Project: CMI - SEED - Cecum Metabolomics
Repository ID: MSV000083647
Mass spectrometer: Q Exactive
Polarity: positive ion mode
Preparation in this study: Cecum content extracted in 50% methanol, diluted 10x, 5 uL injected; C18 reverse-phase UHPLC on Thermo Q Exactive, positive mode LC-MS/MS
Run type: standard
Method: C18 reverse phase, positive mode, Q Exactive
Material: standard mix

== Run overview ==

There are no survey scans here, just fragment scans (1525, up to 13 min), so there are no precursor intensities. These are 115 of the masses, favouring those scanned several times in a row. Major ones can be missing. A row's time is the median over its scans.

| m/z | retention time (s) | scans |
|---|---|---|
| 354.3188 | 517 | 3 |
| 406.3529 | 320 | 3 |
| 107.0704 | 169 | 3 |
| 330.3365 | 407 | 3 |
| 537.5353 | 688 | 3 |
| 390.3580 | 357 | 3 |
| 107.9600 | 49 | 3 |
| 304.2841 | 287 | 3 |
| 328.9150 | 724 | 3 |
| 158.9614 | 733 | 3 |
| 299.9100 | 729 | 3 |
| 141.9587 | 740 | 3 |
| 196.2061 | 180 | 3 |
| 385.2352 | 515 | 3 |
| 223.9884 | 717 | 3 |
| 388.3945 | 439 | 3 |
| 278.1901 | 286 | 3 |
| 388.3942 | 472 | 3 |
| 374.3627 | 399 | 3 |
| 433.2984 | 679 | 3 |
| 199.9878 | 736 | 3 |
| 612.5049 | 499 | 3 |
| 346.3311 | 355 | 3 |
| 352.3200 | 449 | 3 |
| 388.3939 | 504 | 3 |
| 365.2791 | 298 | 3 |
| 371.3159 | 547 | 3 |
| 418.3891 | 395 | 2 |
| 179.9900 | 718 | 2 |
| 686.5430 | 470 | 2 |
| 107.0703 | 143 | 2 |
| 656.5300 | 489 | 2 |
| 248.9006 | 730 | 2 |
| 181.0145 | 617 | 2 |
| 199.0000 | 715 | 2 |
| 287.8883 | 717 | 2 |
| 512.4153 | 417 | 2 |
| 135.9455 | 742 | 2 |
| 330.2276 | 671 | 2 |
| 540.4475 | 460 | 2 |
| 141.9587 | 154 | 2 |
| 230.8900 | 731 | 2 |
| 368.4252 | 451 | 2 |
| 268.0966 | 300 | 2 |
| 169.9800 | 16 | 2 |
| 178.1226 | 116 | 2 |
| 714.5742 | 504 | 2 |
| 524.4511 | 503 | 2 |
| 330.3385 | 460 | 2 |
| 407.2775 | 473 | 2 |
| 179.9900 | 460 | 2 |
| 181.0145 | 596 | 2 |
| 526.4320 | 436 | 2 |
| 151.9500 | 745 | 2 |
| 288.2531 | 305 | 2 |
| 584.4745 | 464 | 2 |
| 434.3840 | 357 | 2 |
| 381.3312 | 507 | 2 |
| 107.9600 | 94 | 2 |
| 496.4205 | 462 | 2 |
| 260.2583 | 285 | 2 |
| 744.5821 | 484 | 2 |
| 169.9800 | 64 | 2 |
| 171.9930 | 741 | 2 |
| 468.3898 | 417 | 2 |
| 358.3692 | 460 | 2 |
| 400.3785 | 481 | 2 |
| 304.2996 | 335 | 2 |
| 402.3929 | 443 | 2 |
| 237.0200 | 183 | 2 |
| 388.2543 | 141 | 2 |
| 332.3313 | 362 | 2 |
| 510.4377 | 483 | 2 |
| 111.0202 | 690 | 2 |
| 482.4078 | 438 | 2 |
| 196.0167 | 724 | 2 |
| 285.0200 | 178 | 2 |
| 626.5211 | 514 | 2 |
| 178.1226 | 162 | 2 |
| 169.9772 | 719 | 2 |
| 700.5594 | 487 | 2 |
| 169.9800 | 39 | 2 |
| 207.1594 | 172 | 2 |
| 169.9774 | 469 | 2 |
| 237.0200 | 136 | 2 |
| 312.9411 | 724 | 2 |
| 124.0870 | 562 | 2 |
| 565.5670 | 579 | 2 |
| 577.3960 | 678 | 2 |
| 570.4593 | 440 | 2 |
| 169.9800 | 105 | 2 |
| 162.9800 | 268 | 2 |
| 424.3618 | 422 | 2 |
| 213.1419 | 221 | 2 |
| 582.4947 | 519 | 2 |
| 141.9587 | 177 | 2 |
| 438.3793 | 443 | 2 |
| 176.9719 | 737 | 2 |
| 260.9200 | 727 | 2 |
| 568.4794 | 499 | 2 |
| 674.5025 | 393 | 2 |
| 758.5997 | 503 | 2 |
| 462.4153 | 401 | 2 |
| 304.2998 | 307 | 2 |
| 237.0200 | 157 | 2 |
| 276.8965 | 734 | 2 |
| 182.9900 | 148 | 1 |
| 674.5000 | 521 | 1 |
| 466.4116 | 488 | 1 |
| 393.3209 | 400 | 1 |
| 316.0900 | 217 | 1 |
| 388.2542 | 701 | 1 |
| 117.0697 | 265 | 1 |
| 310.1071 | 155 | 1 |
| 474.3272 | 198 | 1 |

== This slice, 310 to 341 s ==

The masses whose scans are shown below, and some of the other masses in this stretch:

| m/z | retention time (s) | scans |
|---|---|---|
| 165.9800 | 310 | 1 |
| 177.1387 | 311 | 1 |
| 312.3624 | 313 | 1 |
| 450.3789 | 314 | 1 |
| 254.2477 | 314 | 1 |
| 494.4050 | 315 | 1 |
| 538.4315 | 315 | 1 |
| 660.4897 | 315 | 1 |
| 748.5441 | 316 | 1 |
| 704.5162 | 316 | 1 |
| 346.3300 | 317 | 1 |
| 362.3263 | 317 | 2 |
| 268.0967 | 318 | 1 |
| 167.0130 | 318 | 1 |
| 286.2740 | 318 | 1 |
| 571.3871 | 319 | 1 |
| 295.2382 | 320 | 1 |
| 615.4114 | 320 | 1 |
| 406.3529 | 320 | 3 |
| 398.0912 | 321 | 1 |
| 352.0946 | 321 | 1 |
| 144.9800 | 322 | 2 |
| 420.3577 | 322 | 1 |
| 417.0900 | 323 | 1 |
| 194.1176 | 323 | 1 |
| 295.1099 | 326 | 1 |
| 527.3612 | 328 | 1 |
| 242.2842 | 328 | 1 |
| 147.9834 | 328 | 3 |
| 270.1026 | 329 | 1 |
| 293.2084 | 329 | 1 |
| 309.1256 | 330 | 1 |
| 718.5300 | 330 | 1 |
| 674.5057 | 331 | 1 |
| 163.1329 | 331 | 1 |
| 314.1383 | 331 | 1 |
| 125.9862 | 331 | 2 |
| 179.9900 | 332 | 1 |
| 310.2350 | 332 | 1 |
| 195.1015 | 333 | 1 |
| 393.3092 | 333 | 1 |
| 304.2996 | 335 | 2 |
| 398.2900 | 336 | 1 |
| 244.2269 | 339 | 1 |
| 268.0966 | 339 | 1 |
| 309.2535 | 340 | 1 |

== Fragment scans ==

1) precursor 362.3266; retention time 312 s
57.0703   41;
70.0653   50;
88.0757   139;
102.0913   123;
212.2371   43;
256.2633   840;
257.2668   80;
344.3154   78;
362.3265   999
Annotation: Ion C20H44NO4+, likely [M+H]+ of C20H43NO4; structure open.
Candidates for C20H43NO4 [M+H]+, with the chance of each: CCCCCCCCCCCCN(CCO)CCOCCOCCO (in silico) 0.15 | CCCCCCCCCCCCN(CCOCCO)CCOCCO 0.06 | other 0.79
Fragment ions: 57.0703 C4H9+ | 70.0653 C4H8N+ | 88.0757 C4H10NO+ | 102.0913 C5H12NO+ | 212.2371 C14H30N+ | 256.2633 C16H34NO+ | 344.3154 C20H42NO3+ | 362.3265 C20H44NO4+ precursor

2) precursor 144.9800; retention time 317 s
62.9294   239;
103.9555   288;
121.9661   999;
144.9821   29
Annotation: Likely inorganic or metal-containing ion. A better scan would help confirm this.

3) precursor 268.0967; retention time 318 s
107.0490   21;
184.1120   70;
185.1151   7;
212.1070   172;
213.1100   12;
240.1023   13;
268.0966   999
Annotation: Composition C16H14NO3+; not identified further.
Fragment ions: 107.0490 C7H7O+ | 184.1120 C13H14N+ | 212.1070 C14H14NO+ | 240.1023 C15H14NO2+ | 268.0966 C16H14NO3+ precursor

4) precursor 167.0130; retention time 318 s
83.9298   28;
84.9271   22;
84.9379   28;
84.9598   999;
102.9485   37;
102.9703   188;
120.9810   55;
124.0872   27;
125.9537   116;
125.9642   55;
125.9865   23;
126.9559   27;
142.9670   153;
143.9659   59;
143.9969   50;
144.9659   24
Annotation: Likely inorganic or metal-containing ion.

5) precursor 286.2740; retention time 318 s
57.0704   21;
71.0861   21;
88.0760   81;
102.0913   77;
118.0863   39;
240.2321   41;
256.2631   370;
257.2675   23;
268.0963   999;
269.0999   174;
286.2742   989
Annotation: Ion formula probably C17H36NO2+.

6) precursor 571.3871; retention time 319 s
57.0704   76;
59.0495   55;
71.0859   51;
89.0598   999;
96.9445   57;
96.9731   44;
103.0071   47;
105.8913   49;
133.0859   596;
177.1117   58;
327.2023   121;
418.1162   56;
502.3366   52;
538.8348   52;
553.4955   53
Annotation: Fragments with one fitting formula: 133.0859 C6H13O3+, 89.0598 C4H9O2+, 71.0859 C5H11+, 59.0495 C3H7O+, 57.0704 C4H9+. Possible markers: 133.0859 (polyethylene glycol unit), 89.0598 (polyethylene glycol unit).

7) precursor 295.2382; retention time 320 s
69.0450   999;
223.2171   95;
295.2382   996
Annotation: Composition C17H31N2O2+; not identified further.
Candidates for C17H30N2O2 [M+H]+, with the chance of each: 14-imidazol-1-yltetradecanoic acid, O=C(O)CCCCCCCCCCCCCn1ccnc1 0.49 | 2-imidazol-1-yltetradecanoic acid, CCCCCCCCCCCCC(C(=O)O)n1ccnc1 0.20 | other 0.31
Fragment ions: 69.0450 C3H5N2+ | 223.2171 C14H27N2+ | 295.2382 C17H31N2O2+ precursor

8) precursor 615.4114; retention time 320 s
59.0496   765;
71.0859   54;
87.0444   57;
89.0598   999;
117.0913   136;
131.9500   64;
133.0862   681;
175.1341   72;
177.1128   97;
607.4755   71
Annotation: Fragments with one fitting formula: 133.0862 C6H13O3+, 117.0913 C6H13O2+, 89.0598 C4H9O2+, 87.0444 C4H7O2+, 71.0859 C5H11+, 59.0496 C3H7O+. Possible markers: 133.0862 (polyethylene glycol unit), 89.0598 (polyethylene glycol unit). Ranked ion formulas (unconfirmed): C33H59O10+, score 0.41.

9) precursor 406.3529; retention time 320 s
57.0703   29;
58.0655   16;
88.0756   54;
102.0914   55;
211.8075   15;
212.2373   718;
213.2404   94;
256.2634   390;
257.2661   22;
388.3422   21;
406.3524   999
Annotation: Ion C22H48NO5+, likely [M+H]+ of C22H47NO5; structure open.
Candidates for C22H47NO5 [M+H]+, with the chance of each: CCCCCCCCCCCCNCCOCCOCCOCCOCCO (in silico) 0.23 | other 0.77
Fragment ions: 57.0703 C4H9+ | 88.0756 C4H10NO+ | 102.0914 C5H12NO+ | 212.2373 C14H30N+ | 256.2634 C16H34NO+ | 406.3524 C22H48NO5+ precursor

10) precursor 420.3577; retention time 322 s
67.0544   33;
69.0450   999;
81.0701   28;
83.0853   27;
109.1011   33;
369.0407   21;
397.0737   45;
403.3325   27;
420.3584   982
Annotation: Ion C25H46N3O2+; neutral C25H45N3O2, RDBE 5; structure open.
Fragment ions: 69.0450 C3H5N2+ | 420.3584 C25H46N3O2+ precursor

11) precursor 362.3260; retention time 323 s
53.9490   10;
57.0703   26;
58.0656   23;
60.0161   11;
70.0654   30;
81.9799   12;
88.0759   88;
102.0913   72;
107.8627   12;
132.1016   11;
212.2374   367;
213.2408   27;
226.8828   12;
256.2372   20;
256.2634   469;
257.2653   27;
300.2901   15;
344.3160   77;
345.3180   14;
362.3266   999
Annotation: Ion C20H44NO4+, likely [M+H]+ of C20H43NO4; structure open.
Candidates for C20H43NO4 [M+H]+, with the chance of each: CCCCCCCCCCCCN(CCO)CCOCCOCCO (in silico) 0.18 | CCCCCCCCCCCCN(CCOCCO)CCOCCO 0.08 | other 0.74
Fragment ions: 57.0703 C4H9+ | 58.0656 C3H8N+ | 70.0654 C4H8N+ | 88.0759 C4H10NO+ | 102.0913 C5H12NO+ | 212.2374 C14H30N+ | 256.2634 C16H34NO+ | 344.3160 C20H42NO3+ | 362.3266 C20H44NO4+ precursor

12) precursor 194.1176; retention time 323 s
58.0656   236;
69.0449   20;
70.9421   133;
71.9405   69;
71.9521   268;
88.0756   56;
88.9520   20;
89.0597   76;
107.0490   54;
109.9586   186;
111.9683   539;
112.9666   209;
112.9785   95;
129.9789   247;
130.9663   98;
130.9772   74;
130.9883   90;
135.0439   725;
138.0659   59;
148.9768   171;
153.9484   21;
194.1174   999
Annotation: Ion C11H16NO2+, likely [M]+ of C11H16NO2; structure open.

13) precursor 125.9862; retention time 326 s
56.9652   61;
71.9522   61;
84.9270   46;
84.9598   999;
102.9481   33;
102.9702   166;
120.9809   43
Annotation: Likely calcium adduct ion: CaC3H4NO2+.

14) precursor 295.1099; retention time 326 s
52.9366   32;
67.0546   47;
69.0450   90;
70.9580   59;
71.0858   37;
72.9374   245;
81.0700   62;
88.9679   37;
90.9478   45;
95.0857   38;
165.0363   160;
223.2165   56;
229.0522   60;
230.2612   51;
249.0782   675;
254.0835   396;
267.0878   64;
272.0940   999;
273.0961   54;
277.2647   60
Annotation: Likely iron adduct ion: FeC13H23N2O2+.

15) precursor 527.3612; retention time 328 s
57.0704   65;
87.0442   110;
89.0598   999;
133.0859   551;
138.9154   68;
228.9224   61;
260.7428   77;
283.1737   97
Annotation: Fragments with one fitting formula: 133.0859 C6H13O3+, 89.0598 C4H9O2+, 87.0442 C4H7O2+, 57.0704 C4H9+. Possible markers: 133.0859 (polyethylene glycol unit), 89.0598 (polyethylene glycol unit). Ranked ion formulas (unconfirmed): C26H57O6P2+, score 0.20.

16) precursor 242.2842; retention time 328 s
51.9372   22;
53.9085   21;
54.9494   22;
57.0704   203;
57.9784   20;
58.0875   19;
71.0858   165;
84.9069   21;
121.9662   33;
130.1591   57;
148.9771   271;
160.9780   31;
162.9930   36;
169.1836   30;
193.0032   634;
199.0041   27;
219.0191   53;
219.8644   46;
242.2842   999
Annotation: Composition C16H36N+; not identified further.

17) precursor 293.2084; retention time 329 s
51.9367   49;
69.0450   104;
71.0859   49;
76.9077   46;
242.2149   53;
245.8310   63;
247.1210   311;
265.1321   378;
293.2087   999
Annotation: Fragments with one fitting formula: 71.0859 C5H11+, 69.0450 C3H5N2+.

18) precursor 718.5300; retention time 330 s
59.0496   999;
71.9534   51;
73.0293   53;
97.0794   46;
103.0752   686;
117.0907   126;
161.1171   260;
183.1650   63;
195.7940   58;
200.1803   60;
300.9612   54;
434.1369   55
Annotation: Ion C35H76NO13+, likely [M+NH4]+ of C35H72O13; structure open. Likely class: Organooxygen compounds.
Fragment ions: 59.0496 C3H7O+ | 73.0293 C3H5O2+ | 103.0752 C5H11O2+ | 117.0907 C6H13O2+ | 161.1171 C8H17O3+

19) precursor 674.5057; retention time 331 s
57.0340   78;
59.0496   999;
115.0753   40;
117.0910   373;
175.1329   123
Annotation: PPG (11), CC(O)COC(C)COC(C)COC(C)COC(C)COC(C)COC(C)COC(C)COC(C)COC(C)COC(C)CO; C33H68O12, [M+NH4]+. No standard was run. Likely class: Organooxygen compounds.
Candidates for C33H68O12 [M+NH4]+, with the chance of each: PPG (11), CC(O)COC(C)COC(C)COC(C)COC(C)COC(C)COC(C)COC(C)COC(C)COC(C)COC(C)CO 0.94 | other 0.06
Fragment ions: 57.0340 C3H5O+ | 59.0496 C3H7O+ | 117.0910 C6H13O2+ | 175.1329 C9H19O3+

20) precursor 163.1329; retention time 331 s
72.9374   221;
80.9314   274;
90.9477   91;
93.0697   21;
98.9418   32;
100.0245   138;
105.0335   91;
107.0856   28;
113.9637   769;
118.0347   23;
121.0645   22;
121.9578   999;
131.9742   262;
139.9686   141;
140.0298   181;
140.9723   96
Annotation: Ion formula probably C8H19O3+. This spectrum alone may not be enough to confirm it. Some main peaks are unassigned, so the spectrum may be mixed.

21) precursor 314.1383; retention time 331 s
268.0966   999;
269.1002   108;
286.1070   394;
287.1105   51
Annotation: Likely Coumarin 314, CCOC(=O)c1cc2cc3c4c(c2oc1=O)CCCN4CCC3 (C18H19NO4, [M+H]+). Likely class: Coumarins and derivatives.
Candidates for C18H19NO4 [M+H]+, with the chance of each: Coumarin 314, CCOC(=O)c1cc2cc3c4c(c2oc1=O)CCCN4CCC3 0.89 | other 0.11
Fragment ions: 268.0966 C16H14NO3+ | 286.1070 C16H16NO4+

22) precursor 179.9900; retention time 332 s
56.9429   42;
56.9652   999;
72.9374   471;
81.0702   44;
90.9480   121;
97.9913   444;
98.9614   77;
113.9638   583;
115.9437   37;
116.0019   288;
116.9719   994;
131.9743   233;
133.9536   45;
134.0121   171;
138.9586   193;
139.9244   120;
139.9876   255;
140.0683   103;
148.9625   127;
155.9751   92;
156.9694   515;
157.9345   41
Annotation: Likely inorganic or metal-containing ion.

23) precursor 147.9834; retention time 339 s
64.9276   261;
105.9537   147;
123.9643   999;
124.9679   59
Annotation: Likely inorganic or metal-containing ion.

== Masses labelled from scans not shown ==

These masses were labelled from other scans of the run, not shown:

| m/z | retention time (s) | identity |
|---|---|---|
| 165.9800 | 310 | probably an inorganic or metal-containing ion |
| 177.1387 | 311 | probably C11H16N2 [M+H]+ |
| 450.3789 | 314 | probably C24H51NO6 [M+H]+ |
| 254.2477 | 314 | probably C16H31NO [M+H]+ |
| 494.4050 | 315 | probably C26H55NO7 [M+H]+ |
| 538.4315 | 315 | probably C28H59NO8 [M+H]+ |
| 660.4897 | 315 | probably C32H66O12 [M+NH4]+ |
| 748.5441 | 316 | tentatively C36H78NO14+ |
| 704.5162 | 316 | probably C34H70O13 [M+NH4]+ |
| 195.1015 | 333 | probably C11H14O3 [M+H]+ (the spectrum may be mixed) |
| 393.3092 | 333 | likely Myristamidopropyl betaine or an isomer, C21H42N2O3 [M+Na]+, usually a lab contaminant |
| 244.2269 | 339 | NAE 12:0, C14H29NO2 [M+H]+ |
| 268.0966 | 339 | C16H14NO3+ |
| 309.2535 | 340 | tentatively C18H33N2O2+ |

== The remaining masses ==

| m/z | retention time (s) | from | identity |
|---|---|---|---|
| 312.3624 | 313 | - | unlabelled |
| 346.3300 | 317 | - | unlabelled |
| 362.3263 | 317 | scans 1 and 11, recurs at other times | probably C20H43NO4 [M+H]+ (perhaps background, or a peak's tail) |
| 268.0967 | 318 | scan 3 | C16H14NO3+ |
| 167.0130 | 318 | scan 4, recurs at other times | probably an inorganic or metal-containing ion (perhaps background, or a peak's tail) |
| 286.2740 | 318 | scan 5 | tentatively C17H36NO2+ |
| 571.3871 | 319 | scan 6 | unlabelled |
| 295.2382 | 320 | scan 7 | C17H31N2O2+ |
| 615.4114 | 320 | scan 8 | unlabelled |
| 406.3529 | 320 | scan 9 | probably C22H47NO5 [M+H]+ |
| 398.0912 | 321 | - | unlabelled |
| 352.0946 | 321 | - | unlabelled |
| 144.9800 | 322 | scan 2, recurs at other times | probably an inorganic or metal-containing ion (perhaps background, or a peak's tail) |
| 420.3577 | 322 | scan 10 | C25H46N3O2+ |
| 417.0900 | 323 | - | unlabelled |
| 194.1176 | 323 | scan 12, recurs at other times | probably C11H16NO2 [M]+ (perhaps background, or a peak's tail) |
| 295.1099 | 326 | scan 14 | probably an iron adduct ion |
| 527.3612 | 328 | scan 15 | unlabelled |
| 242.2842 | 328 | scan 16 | probably C16H36N+ |
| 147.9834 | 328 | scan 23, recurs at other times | probably an inorganic or metal-containing ion (perhaps background, or a peak's tail) |
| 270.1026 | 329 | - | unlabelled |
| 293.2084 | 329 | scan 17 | unlabelled |
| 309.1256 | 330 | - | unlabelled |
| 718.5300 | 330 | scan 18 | probably C35H72O13 [M+NH4]+ |
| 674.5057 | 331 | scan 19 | PPG (11), C33H68O12 [M+NH4]+, usually a lab contaminant |
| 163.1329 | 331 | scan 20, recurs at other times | tentatively C8H19O3+ (the spectrum may be mixed) (perhaps background, or a peak's tail) |
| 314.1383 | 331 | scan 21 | likely Coumarin 314, C18H19NO4 [M+H]+, usually a lab contaminant |
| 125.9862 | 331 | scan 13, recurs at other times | probably a calcium adduct ion (perhaps background, or a peak's tail) |
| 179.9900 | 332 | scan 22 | probably an inorganic or metal-containing ion |
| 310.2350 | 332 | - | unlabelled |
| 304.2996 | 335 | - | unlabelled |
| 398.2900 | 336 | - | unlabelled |